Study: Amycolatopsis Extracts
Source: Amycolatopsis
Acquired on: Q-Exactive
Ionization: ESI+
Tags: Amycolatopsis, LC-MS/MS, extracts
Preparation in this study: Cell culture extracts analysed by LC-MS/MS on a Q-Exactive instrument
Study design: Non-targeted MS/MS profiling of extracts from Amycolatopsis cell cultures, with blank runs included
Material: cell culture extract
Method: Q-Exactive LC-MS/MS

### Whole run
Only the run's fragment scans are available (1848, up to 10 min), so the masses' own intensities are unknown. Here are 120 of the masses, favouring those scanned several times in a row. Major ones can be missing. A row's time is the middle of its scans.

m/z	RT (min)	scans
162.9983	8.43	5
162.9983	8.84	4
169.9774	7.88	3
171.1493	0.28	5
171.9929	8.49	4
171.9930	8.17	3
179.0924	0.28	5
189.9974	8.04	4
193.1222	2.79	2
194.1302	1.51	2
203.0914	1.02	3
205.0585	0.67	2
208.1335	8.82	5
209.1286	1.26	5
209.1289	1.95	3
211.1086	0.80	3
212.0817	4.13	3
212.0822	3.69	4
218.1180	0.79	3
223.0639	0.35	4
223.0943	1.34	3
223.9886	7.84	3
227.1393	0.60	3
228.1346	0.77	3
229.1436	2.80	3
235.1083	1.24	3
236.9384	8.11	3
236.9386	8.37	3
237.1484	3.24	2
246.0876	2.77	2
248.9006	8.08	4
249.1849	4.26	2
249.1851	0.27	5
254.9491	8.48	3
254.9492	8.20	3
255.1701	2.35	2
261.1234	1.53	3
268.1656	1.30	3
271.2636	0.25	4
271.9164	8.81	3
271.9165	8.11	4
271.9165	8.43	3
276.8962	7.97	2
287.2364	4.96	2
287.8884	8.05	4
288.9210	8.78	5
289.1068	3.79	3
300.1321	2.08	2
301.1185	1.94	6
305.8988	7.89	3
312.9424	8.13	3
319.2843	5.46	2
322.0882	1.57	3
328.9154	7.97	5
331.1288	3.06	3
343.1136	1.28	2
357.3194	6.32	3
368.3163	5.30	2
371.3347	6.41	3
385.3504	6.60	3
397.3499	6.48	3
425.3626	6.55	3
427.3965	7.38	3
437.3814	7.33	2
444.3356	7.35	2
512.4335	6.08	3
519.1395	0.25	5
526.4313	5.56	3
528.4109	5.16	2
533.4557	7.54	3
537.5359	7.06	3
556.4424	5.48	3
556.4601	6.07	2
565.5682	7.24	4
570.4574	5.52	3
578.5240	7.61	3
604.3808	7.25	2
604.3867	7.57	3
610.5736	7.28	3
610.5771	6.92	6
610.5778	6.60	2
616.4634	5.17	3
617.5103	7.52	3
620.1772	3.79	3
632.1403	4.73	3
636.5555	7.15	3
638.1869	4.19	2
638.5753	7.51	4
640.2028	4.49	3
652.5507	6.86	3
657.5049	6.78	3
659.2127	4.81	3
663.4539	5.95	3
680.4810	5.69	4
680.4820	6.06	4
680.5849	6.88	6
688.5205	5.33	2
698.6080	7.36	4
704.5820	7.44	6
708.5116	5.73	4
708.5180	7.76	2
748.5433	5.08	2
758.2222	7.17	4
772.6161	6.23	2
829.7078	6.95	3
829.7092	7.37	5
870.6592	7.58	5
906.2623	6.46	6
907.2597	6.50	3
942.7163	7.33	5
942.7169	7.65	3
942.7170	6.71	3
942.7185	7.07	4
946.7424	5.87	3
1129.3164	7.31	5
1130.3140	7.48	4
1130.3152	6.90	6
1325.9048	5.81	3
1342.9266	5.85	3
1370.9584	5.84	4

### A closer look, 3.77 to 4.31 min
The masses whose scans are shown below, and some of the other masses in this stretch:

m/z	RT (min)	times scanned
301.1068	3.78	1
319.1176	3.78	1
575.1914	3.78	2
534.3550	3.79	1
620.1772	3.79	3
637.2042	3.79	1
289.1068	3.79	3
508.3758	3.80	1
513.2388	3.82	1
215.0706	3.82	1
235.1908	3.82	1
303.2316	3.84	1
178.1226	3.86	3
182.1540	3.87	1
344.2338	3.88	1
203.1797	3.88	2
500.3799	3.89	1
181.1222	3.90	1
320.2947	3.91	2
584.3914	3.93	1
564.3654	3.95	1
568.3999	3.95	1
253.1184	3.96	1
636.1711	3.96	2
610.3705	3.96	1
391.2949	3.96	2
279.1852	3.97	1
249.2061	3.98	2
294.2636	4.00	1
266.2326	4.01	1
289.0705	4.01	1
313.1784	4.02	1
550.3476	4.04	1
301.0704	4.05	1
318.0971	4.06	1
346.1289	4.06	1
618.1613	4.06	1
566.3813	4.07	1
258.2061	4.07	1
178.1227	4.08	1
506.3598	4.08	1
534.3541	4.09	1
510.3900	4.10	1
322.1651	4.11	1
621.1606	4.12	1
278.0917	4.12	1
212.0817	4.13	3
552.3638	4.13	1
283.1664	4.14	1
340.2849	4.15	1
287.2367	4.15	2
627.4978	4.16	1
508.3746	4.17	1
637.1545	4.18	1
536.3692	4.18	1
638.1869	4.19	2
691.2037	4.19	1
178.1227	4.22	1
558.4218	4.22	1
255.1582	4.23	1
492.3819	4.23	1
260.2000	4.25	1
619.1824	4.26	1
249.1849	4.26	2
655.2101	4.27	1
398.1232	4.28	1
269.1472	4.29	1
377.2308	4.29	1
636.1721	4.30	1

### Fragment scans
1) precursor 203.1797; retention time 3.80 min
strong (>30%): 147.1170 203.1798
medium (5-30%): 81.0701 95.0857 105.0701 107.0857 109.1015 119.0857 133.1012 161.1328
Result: Ion formula C15H23+; adduct and structure open.
Fragment ions:
  81.0701: C6H9+
  95.0857: C7H11+
  105.0701: C8H9+
  107.0857: C8H11+
  109.1015: C8H13+
  119.0857: C9H11+
  133.1012: C10H13+
  147.1170: C11H15+
  161.1328: C12H17+
  203.1798: precursor

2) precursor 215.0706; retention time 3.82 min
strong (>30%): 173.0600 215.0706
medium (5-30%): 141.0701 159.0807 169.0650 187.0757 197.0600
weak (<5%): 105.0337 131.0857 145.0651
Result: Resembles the [M+H-2H2O]+ spectrum of 8-hydroxy-3-(4-oxopentyl)-3,4-dihydroisochromen-1-one (CC(=O)CCCC1Cc2cccc(O)c2C(=O)O1, m/z 213.0910); the precursor differs by +O -CH2. That gives C13H11O3+. The link is tentative.
Fragment ions:
  141.0701: C11H9+
  145.0651: C10H9O+
  159.0807: C11H11O+
  169.0650: C12H9O+
  173.0600: C11H9O2+
  187.0757: C12H11O2+
  197.0600: C13H9O2+
  215.0706: precursor

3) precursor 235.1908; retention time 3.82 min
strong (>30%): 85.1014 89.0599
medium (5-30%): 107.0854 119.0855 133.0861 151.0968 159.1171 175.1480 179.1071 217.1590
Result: Ion C12H27O4+, likely [M+H]+ of C12H26O4; structure open. Likely class: Organooxygen compounds.
Fragment ions:
  85.1014: C6H13+
  89.0599: C4H9O2+
  107.0854: C8H11+
  119.0855: C9H11+
  133.0861: C6H13O3+
  151.0968: C6H15O4+
Structure candidates for C12H26O4 [M+H]+, most likely first:
  2-[2-(2-hexoxyethoxy)ethoxy]ethanol, CCCCCCOCCOCCOCCO: 24%
  none of these: 76%

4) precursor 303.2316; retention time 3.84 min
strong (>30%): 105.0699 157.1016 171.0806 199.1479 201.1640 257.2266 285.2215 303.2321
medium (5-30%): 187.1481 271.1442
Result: Ion formula C20H31O2+; adduct and structure open.
Fragment ions:
  105.0699: C8H9+
  157.1016: C12H13+
  187.1481: C14H19+
  199.1479: C15H19+
  201.1640: C15H21+
  257.2266: C19H29+
  285.2215: C20H29O+
  303.2321: precursor

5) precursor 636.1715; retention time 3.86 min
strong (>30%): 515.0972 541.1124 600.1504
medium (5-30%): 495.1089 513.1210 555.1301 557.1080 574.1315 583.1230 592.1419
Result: Ion formula probably C32H30NO13+.
Fragment ions:
  495.1089: C29H19O8+
  513.1210: C29H21O9+
  515.0972: C28H19O10+
  541.1124: C30H21O10+
  555.1301: C31H23O10+
  557.1080: C30H21O11+
  574.1315: C30H24NO11+
  583.1230: C32H23O11+
  592.1419: C30H26NO12+
  600.1504: C32H26NO11+

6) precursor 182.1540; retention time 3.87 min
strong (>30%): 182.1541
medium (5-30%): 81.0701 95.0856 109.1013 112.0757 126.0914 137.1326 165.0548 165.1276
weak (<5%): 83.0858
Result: Ion C11H20NO+, likely [M+H]+ of C11H19NO; structure open.
Fragment ions:
  81.0701: C6H9+
  83.0858: C6H11+
  95.0856: C7H11+
  109.1013: C8H13+
  112.0757: C6H10NO+
  126.0914: C7H12NO+
  137.1326: C10H17+
  165.1276: C11H17O+
  182.1541: precursor
Structure candidates for C11H19NO [M+H]+, most likely first:
  CC(C)=CCCC(C)=C(C)C(N)=O (in silico): 13%
  3,4,7-trimethylocta-2,6-dienamide, CC(C)=CCC(C)C(C)=CC(N)=O: 9%
  4,8-dimethylnona-3,7-dienamide, CC(C)=CCCC(C)=CCC(N)=O: 7%
  none of these: 71%

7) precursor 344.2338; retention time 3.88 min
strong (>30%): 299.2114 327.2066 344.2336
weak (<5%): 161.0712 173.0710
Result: Ion C20H30N3O2+, likely [M+H]+ of C20H29N3O2; structure open.
Fragment ions:
  299.2114: C19H27N2O+
  327.2066: C20H27N2O2+
  344.2336: precursor

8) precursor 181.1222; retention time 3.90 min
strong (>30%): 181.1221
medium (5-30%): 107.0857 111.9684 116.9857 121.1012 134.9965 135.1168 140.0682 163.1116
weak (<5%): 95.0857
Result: Ion formula C11H17O2+; adduct and structure open.
Fragment ions:
  95.0857: C7H11+
  107.0857: C8H11+
  121.1012: C9H13+
  135.1168: C10H15+
  163.1116: C11H15O+
  181.1221: precursor
Structure candidates for C11H16O2 [M+H]+, most likely first:
  Dihydroactinidiolide, CC1(C)CCCC2(C)OC(=O)C=C12: 33%
  none of these: 67%

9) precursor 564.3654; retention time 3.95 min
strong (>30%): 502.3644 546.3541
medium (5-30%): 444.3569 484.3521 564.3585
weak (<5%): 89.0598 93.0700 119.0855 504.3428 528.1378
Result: Neutral losses: H2O to 546.3541. Tentative formulas, best first: C30H50N3O7+, score 0.83; C33H51NNaO5+, score 0.15. If right, neutral C30H49N3O7, [M+H]+. Assuming C30H50N3O7+: fragment formulas: 546.3541 C30H48N3O6+, 502.3644 C29H48N3O4+, 484.3521 C29H46N3O3+, 444.3569 C27H46N3O2+.

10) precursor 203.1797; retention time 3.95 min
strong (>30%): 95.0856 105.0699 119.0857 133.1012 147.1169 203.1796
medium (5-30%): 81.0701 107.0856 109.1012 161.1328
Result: Ion formula C15H23+; adduct and structure open.
Fragment ions:
  81.0701: C6H9+
  95.0856: C7H11+
  105.0699: C8H9+
  107.0856: C8H11+
  109.1012: C8H13+
  119.0857: C9H11+
  133.1012: C10H13+
  147.1169: C11H15+
  161.1328: C12H17+
  203.1796: precursor

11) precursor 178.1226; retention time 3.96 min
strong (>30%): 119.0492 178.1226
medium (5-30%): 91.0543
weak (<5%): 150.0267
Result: Ion formula C11H16NO+; adduct and structure open.
Fragment ions:
  91.0543: C7H7+
  119.0492: C8H7O+
  178.1226: precursor

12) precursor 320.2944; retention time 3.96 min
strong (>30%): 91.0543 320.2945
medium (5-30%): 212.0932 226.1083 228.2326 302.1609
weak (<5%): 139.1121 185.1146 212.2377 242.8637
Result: Ion formula C21H38NO+; adduct and structure open. Likely class: Benzene and substituted derivatives.
Fragment ions:
  91.0543: C7H7+
  228.2326: C14H30NO+
  320.2945: precursor
Structure candidates for C21H38NO [M]+, most likely first:
  benzyl-(2-hydroxydodecyl)-dimethylazanium, CCCCCCCCCCC(O)C[N+](C)(C)Cc1ccccc1: 18%
  benzyl-(12-hydroxydodecyl)-dimethylazanium, C[N+](C)(CCCCCCCCCCCCO)Cc1ccccc1: 12%
  benzyl-(11-hydroxydodecyl)-dimethylazanium, CC(O)CCCCCCCCCC[N+](C)(C)Cc1ccccc1: 5%
  none of these: 65%

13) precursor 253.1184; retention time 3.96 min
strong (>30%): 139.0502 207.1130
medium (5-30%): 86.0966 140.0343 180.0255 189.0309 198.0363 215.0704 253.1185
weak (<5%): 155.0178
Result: Ion C12H17N2O4+, likely [M+H]+ of C12H16N2O4; structure open. Likely class: Carboxylic acids and derivatives.
Fragment ions:
  86.0966: C5H12N+
  139.0502: C6H7N2O2+
  140.0343: C6H6NO3+
  207.1130: C11H15N2O2+
  253.1185: precursor
Structure candidates for C12H16N2O4 [M+H]+, most likely first:
  CCC(C)C(NC(=O)c1ncccc1O)C(=O)O: 44%
  CCC(C)C(NC(=O)c1ccc[nH]c1=O)C(=O)O: 4%
  none of these: 52%

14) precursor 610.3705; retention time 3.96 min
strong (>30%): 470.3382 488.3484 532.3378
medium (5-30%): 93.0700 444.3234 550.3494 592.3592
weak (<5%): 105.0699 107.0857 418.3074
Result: Neutral losses: H2O to 592.3592. Tentative formulas, best first: C29H57NO10P+, score 0.72; C31H52N3O9+, score 0.13; C34H53NNaO7+, score 0.11. If right, neutral C29H56NO10P, [M+H]+. Assuming C29H57NO10P+: assigned ions: 592.3592 C29H55NO9P+, 550.3494 C27H53NO8P+, 488.3484 C26H51NO5P+, 470.3382 C26H49NO4P+, 444.3234 C24H47NO4P+, 418.3074 C22H45NO4P+, 107.0857 C8H11+, 105.0699 C8H9+, 93.0700 C7H9+.

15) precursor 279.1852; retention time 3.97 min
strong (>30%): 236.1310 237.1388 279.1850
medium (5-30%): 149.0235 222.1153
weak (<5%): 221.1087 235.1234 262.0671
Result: Ion formula C19H23N2+; adduct and structure open.
Fragment ions:
  236.1310: C16H16N2+•
  237.1388: C16H17N2+
  279.1850: precursor

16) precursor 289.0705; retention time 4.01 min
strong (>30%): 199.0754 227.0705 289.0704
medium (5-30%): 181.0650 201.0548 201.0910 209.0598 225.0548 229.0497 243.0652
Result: Ion C15H13O6+, likely [M+H]+ of C15H12O6; structure open.
Fragment ions:
  181.0650: C13H9O+
  199.0754: C13H11O2+
  201.0548: C12H9O3+
  201.0910: C13H13O2+
  209.0598: C14H9O2+
  225.0548: C14H9O3+
  227.0705: C14H11O3+
  229.0497: C13H9O4+
  243.0652: C14H11O4+
  289.0704: precursor

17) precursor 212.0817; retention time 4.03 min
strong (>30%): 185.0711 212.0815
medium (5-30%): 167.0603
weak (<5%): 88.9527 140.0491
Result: Ion C12H10N3O+, likely [M+H]+ of C12H9N3O; structure open.
Fragment ions:
  167.0603: C11H7N2+
  185.0711: C11H9N2O+
  212.0815: precursor
Structure candidates for C12H9N3O [M+H]+, most likely first:
  9H-pyrido[3,4-b]indole-3-carboxamide, NC(=O)c1cc2c(cn1)[nH]c1ccccc12: 18%
  9H-Pyrido[3,4-b]indole-1-carboxamide, NC(=O)c1nccc2c1[nH]c1ccccc12: 17%
  none of these: 65%

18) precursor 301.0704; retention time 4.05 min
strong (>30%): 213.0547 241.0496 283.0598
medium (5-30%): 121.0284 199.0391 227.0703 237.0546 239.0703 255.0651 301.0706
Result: Ion formula C16H13O6+; adduct and structure open.
Fragment ions:
  121.0284: C7H5O2+
  199.0391: C12H7O3+
  213.0547: C13H9O3+
  227.0703: C14H11O3+
  237.0546: C15H9O3+
  239.0703: C15H11O3+
  241.0496: C14H9O4+
  255.0651: C15H11O4+
  283.0598: C16H11O5+
  301.0706: precursor

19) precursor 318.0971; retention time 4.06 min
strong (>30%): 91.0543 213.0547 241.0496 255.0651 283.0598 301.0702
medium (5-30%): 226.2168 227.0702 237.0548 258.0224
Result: Ion C16H16NO6+, likely [M+NH4]+ of C16H12O6; structure open.
Fragment ions:
  91.0543: C7H7+
  213.0547: C13H9O3+
  227.0702: C14H11O3+
  237.0548: C15H9O3+
  241.0496: C14H9O4+
  255.0651: C15H11O4+
  283.0598: C16H11O5+
  301.0702: C16H13O6+
Structure candidates for C16H12O6 [M+NH4]+, most likely first:
  CC1OC2CC(=O)OC2C2=C1C(=O)c1cccc(O)c1C2=O: 25%
  Kalafungin, CC1OC2CC(=O)OC2C2=C1C(=O)c1c(O)cccc1C2=O: 24%
  CC1(O)OC2CC(=O)OC2C2=C1C(=O)c1ccccc1C2=O: 11%
  CC1OC2CC(=O)OC2C2=C1C(=O)c1cc(O)ccc1C2=O: 8%
  CC1OC2CC(=O)OC2C2=C1C(=O)c1ccc(O)cc1C2=O: 7%
  none of these: 25%

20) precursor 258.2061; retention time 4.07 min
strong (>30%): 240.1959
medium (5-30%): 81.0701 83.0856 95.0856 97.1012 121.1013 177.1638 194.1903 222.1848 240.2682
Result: Ion C14H28NO3+, likely [M+H]+ of C14H27NO3; structure open. Likely class: Fatty Acyls.
Fragment ions:
  81.0701: C6H9+
  83.0856: C6H11+
  95.0856: C7H11+
  97.1012: C7H13+
  121.1013: C9H13+
  177.1638: C13H21+
  194.1903: C13H24N+
  222.1848: C14H24NO+
  240.1959: C14H26NO2+
Structure candidates for C14H27NO3 [M+H]+, most likely first:
  14-amino-14-oxotetradecanoic acid, NC(=O)CCCCCCCCCCCCC(=O)O (in silico): 16%
  none of these: 84%

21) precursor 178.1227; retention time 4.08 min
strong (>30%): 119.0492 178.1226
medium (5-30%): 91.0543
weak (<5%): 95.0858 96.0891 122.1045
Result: Ion formula C11H16NO+; adduct and structure open.
Fragment ions:
  91.0543: C7H7+
  119.0492: C8H7O+
  178.1226: precursor

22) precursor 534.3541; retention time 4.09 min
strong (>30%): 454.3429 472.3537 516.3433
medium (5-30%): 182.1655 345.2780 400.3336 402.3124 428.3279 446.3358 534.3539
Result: Ion C29H48N3O6+, likely [M+H]+ of C29H47N3O6; structure open.
Fragment ions:
  182.1655: C10H20N3+
  345.2780: C23H37O2+
  400.3336: C25H42N3O+
  402.3124: C24H40N3O2+
  428.3279: C26H42N3O2+
  454.3429: C28H44N3O2+
  472.3537: C28H46N3O3+
  516.3433: C29H46N3O5+
  534.3539: precursor

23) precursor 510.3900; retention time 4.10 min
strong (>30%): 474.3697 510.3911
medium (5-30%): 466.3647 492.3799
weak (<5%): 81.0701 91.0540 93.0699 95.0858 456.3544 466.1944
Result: Neutral losses: H2O to 492.3799, 2 H2O to 474.3697. Tentative formulas, best first: C28H52N3O5+, score 0.67. If right, neutral C28H51N3O5, [M+H]+. Assuming C28H52N3O5+: fragments: 492.3799 C28H50N3O4+, 474.3697 C28H48N3O3+, 466.3647 C26H48N3O4+.

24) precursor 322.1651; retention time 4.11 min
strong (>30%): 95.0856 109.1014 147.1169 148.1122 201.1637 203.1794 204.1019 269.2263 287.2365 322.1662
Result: Ion C17H24NO5+, likely [M+H]+ of C17H23NO5; structure open.
Fragment ions:
  95.0856: C7H11+
  109.1014: C8H13+
  147.1169: C11H15+
  148.1122: C10H14N+
  201.1637: C15H21+
  203.1794: C15H23+
  204.1019: C12H14NO2+
  322.1662: precursor

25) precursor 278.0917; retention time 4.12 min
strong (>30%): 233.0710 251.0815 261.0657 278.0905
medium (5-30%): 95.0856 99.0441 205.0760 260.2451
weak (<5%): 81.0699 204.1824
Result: Ion formula probably C16H12N3O2+.
Fragment ions:
  205.0760: C14H9N2+
  233.0710: C15H9N2O+
  251.0815: C15H11N2O2+
  261.0657: C16H9N2O2+
  278.0905: precursor
Structure candidates for C16H11N3O2 [M+H]+, most likely first:
  Sclerotigenin, O=c1c2ccccc2nc2n1-c1ccccc1C(O)=NC2: 13%
  none of these: 87%

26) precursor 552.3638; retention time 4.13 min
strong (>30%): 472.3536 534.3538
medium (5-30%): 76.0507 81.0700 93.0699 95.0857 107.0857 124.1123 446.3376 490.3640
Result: Ion C29H50N3O7+, likely [M+H]+ of C29H49N3O7; structure open.
Fragment ions:
  81.0700: C6H9+
  93.0699: C7H9+
  95.0857: C7H11+
  107.0857: C8H11+
  124.1123: C8H14N+
  446.3376: C26H44N3O3+
  472.3536: C28H46N3O3+
  490.3640: C28H48N3O4+
  534.3538: C29H48N3O6+

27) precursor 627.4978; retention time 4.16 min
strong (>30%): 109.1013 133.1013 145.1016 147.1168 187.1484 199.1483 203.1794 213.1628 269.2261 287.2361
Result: Ion C40H67O5+, likely [M+H]+ of C40H66O5; structure open.
Fragment ions:
  109.1013: C8H13+
  133.1013: C10H13+
  145.1016: C11H13+
  147.1168: C11H15+
  187.1484: C14H19+
  199.1483: C15H19+
  203.1794: C15H23+
  213.1628: C16H21+
  269.2261: C20H29+
  287.2361: C20H31O+

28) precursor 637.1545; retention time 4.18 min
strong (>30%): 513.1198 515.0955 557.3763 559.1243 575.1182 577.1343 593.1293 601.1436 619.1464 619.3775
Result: Ion C32H29O14+, likely [M+H]+ of C32H28O14; structure open.
Fragment ions:
  513.1198: C29H21O9+
  515.0955: C28H19O10+
  559.1243: C30H23O11+
  575.1182: C30H23O12+
  577.1343: C30H25O12+
  593.1293: C30H25O13+
  619.1464: C32H27O13+

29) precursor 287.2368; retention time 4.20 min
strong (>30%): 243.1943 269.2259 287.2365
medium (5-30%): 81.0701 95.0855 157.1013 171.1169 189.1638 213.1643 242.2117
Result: Ion formula C20H31O+; adduct and structure open.
Fragment ions:
  81.0701: C6H9+
  95.0855: C7H11+
  157.1013: C12H13+
  171.1169: C13H15+
  189.1638: C14H21+
  213.1643: C16H21+
  269.2259: C20H29+
  287.2365: precursor

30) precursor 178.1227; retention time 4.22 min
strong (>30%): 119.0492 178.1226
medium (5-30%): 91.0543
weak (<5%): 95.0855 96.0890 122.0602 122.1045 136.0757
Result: Ion formula C11H16NO+; adduct and structure open.
Fragment ions:
  91.0543: C7H7+
  119.0492: C8H7O+
  122.0602: C7H8NO+
  178.1226: precursor
Structure candidates for C11H16NO [M]+, most likely first:
  [(E)-2-(4-hydroxyphenyl)ethenyl]-trimethylazanium, C[N+](C)(C)C=Cc1ccc(O)cc1: 12%
  trimethyl(phenacyl)azanium, C[N+](C)(C)CC(=O)c1ccccc1: 10%
  trimethyl-(4-methylbenzoyl)azanium, Cc1ccc(C(=O)[N+](C)(C)C)cc1: 6%
  (2-formylphenyl)methyl-trimethylazanium, C[N+](C)(C)Cc1ccccc1C=O: 5%
  none of these: 67%

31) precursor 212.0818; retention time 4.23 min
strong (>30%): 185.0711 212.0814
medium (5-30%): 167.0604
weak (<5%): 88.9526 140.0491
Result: Ion C12H10N3O+, likely [M+H]+ of C12H9N3O; structure open.
Fragment ions:
  167.0604: C11H7N2+
  185.0711: C11H9N2O+
  212.0814: precursor
Structure candidates for C12H9N3O [M+H]+, most likely first:
  9H-pyrido[3,4-b]indole-3-carboxamide, NC(=O)c1cc2c(cn1)[nH]c1ccccc12: 18%
  9H-Pyrido[3,4-b]indole-1-carboxamide, NC(=O)c1nccc2c1[nH]c1ccccc12: 17%
  none of these: 65%

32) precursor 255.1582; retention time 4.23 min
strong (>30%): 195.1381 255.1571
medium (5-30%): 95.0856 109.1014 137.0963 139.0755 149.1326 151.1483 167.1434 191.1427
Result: Precursor ion composition C12H24NaO4+; no structure assigned.
Fragment ions:
  95.0856: C7H11+
  109.1014: C8H13+
  137.0963: C9H13O+
  139.0755: C8H11O2+
  149.1326: C11H17+
  151.1483: C11H19+
  167.1434: C11H19O+
  195.1381: C12H19O2+
  255.1571: precursor

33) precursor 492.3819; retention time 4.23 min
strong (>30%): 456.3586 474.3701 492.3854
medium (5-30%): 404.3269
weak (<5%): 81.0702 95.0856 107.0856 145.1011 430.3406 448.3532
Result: Neutral losses: H2O to 474.3701. Tentative formulas, best first: C26H55NO5P+, score 0.29; C28H50N3O4+, score 0.15.

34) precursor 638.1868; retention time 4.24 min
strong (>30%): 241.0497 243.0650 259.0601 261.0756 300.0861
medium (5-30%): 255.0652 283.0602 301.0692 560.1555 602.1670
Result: Ion formula probably C32H32NO13+.
Fragment ions:
  241.0497: C14H9O4+
  243.0650: C14H11O4+
  255.0652: C15H11O4+
  259.0601: C14H11O5+
  261.0756: C14H13O5+
  283.0602: C16H11O5+
  300.0861: C16H14NO5+
  301.0692: C16H13O6+
  560.1555: C30H26NO10+
  602.1670: C32H28NO11+

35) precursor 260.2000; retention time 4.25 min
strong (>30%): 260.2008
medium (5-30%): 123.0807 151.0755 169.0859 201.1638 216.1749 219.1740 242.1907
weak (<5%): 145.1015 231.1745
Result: Ion formula probably C17H26NO+.
Fragment ions:
  123.0807: C8H11O+
  145.1015: C11H13+
  201.1638: C15H21+
  216.1749: C15H22N+
  219.1740: C15H23O+
  231.1745: C16H23O+
  242.1907: C17H24N+
  260.2008: precursor

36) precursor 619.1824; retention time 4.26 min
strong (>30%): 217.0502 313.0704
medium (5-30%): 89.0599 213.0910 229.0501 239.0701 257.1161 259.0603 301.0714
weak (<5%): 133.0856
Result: Fragments with one fitting formula: 89.0599 C4H9O2+. Tentative formulas, best first: C33H31O12+, score 0.19.

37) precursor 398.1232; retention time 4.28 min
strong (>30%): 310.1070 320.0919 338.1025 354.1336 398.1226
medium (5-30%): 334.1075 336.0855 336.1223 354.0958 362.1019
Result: Ion C21H20NO7+, likely [M+H]+ of C21H19NO7; structure open.
Fragment ions:
  310.1070: C18H16NO4+
  320.0919: C19H14NO4+
  334.1075: C20H16NO4+
  336.0855: C19H14NO5+
  336.1223: C20H18NO4+
  338.1025: C19H16NO5+
  354.0958: C19H16NO6+
  354.1336: C20H20NO5+
  362.1019: C21H16NO5+
  398.1226: precursor
Structure candidates for C21H19NO7 [M+H]+, most likely first:
  CC1OC(CC(=O)O)Cc2c1c(O)c1c3c(c4n(c23)C(C(=O)O)CC4)C=CC1=O (in silico): 7%
  CC1OC(CC(=O)O)Cc2c1c(O)c1c3c(c4n(c23)CC(=O)CC4O)C=CC1=O (in silico): 4%
  CC1OC(CC(=O)O)Cc2c1c(O)c1c3c(c4n(c23)C(=O)CCC4O)C=CC1=O (in silico): 3%
  none of these: 86%

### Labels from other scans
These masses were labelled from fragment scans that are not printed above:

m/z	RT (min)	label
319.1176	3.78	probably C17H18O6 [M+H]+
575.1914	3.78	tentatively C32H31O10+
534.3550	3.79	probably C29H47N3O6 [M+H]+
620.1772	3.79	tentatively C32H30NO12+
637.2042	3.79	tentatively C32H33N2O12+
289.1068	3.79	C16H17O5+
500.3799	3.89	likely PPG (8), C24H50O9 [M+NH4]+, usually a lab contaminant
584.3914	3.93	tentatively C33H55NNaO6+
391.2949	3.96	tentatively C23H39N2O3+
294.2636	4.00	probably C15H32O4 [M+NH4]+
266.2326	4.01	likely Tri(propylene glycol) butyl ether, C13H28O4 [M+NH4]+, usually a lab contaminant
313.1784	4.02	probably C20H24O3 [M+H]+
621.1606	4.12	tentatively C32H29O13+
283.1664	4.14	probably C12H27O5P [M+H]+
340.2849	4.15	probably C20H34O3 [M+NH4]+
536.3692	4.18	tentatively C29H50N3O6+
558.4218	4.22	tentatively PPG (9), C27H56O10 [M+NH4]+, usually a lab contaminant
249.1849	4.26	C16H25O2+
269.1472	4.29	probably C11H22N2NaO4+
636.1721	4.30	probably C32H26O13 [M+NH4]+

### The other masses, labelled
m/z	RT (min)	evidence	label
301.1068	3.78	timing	probably [M+H-H2O]+ of the molecule that gives 319.1176 (C17H18O6)
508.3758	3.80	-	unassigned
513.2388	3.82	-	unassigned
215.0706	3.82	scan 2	C13H11O3+
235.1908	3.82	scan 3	probably C12H26O4 [M+H]+
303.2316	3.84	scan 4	C20H31O2+
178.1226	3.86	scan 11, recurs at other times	C11H16NO+ (perhaps background, or a peak's tail)
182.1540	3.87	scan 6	probably C11H19NO [M+H]+
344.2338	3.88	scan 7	probably C20H29N3O2 [M+H]+
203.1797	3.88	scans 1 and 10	C15H23+
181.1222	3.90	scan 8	C11H17O2+
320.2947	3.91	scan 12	C21H38NO+
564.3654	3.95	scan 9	unassigned
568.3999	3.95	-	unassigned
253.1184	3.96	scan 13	probably C12H16N2O4 [M+H]+
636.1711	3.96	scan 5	tentatively C32H30NO13+
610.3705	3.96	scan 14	unassigned
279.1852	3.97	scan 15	C19H23N2+
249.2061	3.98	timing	probably [M+H]+ of the molecule that gives 266.2326 (likely Tri(propylene glycol) butyl ether), usually a lab contaminant
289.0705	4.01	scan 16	probably C15H12O6 [M+H]+
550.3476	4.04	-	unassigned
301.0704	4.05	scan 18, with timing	probably [M+H]+ of the molecule that gives 318.0971 (C16H12O6)
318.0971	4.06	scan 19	probably C16H12O6 [M+NH4]+
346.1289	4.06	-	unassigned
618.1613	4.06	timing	probably [2M+NH4]+ of the molecule that gives 318.0971 (C16H12O6)
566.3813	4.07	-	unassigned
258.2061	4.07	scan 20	probably C14H27NO3 [M+H]+
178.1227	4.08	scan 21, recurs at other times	C11H16NO+ (perhaps background, or a peak's tail)
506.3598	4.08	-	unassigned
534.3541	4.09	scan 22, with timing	probably [M+H-H2O]+ of the molecule that gives 552.3638 (C29H49N3O7)
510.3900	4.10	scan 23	unassigned
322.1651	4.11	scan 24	probably C17H23NO5 [M+H]+
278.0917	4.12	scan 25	tentatively C16H12N3O2+
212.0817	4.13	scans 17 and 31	probably C12H9N3O [M+H]+
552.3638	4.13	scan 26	probably C29H49N3O7 [M+H]+
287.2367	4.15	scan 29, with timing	probably [M+H-2H2O]+ of the molecule that gives 340.2849 (C20H34O3)
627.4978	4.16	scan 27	probably C40H66O5 [M+H]+
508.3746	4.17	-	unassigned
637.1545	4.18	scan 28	probably C32H28O14 [M+H]+
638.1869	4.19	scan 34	tentatively C32H32NO13+
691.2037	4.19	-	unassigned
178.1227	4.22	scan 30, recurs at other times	C11H16NO+ (perhaps background, or a peak's tail)
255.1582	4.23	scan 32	C12H24NaO4+
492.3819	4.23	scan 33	unassigned
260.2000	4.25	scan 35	tentatively C17H26NO+
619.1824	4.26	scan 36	unassigned
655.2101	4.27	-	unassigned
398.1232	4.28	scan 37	probably C21H19NO7 [M+H]+
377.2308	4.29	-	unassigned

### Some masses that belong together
- At 3.78 min, 2 masses probably come from one molecule, C17H18O6: 319.1176 [M+H]+ and 301.1068 [M+H-H2O]+.
- At 4.01 min, 2 masses probably come from one molecule, likely Tri(propylene glycol) butyl ether (C13H28O4), usually a lab contaminant: 266.2326 [M+NH4]+ and 249.2061 [M+H]+.
- At 4.06 min, 3 masses probably come from one molecule, C16H12O6: 318.0971 [M+NH4]+, 301.0704 [M+H]+ and 618.1613 [2M+NH4]+.
- At 4.13 min, 2 masses probably come from one molecule, C29H49N3O7: 552.3638 [M+H]+ and 534.3541 [M+H-H2O]+.
- At 4.15 min, 2 masses probably come from one molecule, C20H34O3: 340.2849 [M+NH4]+ and 287.2367 [M+H-2H2O]+.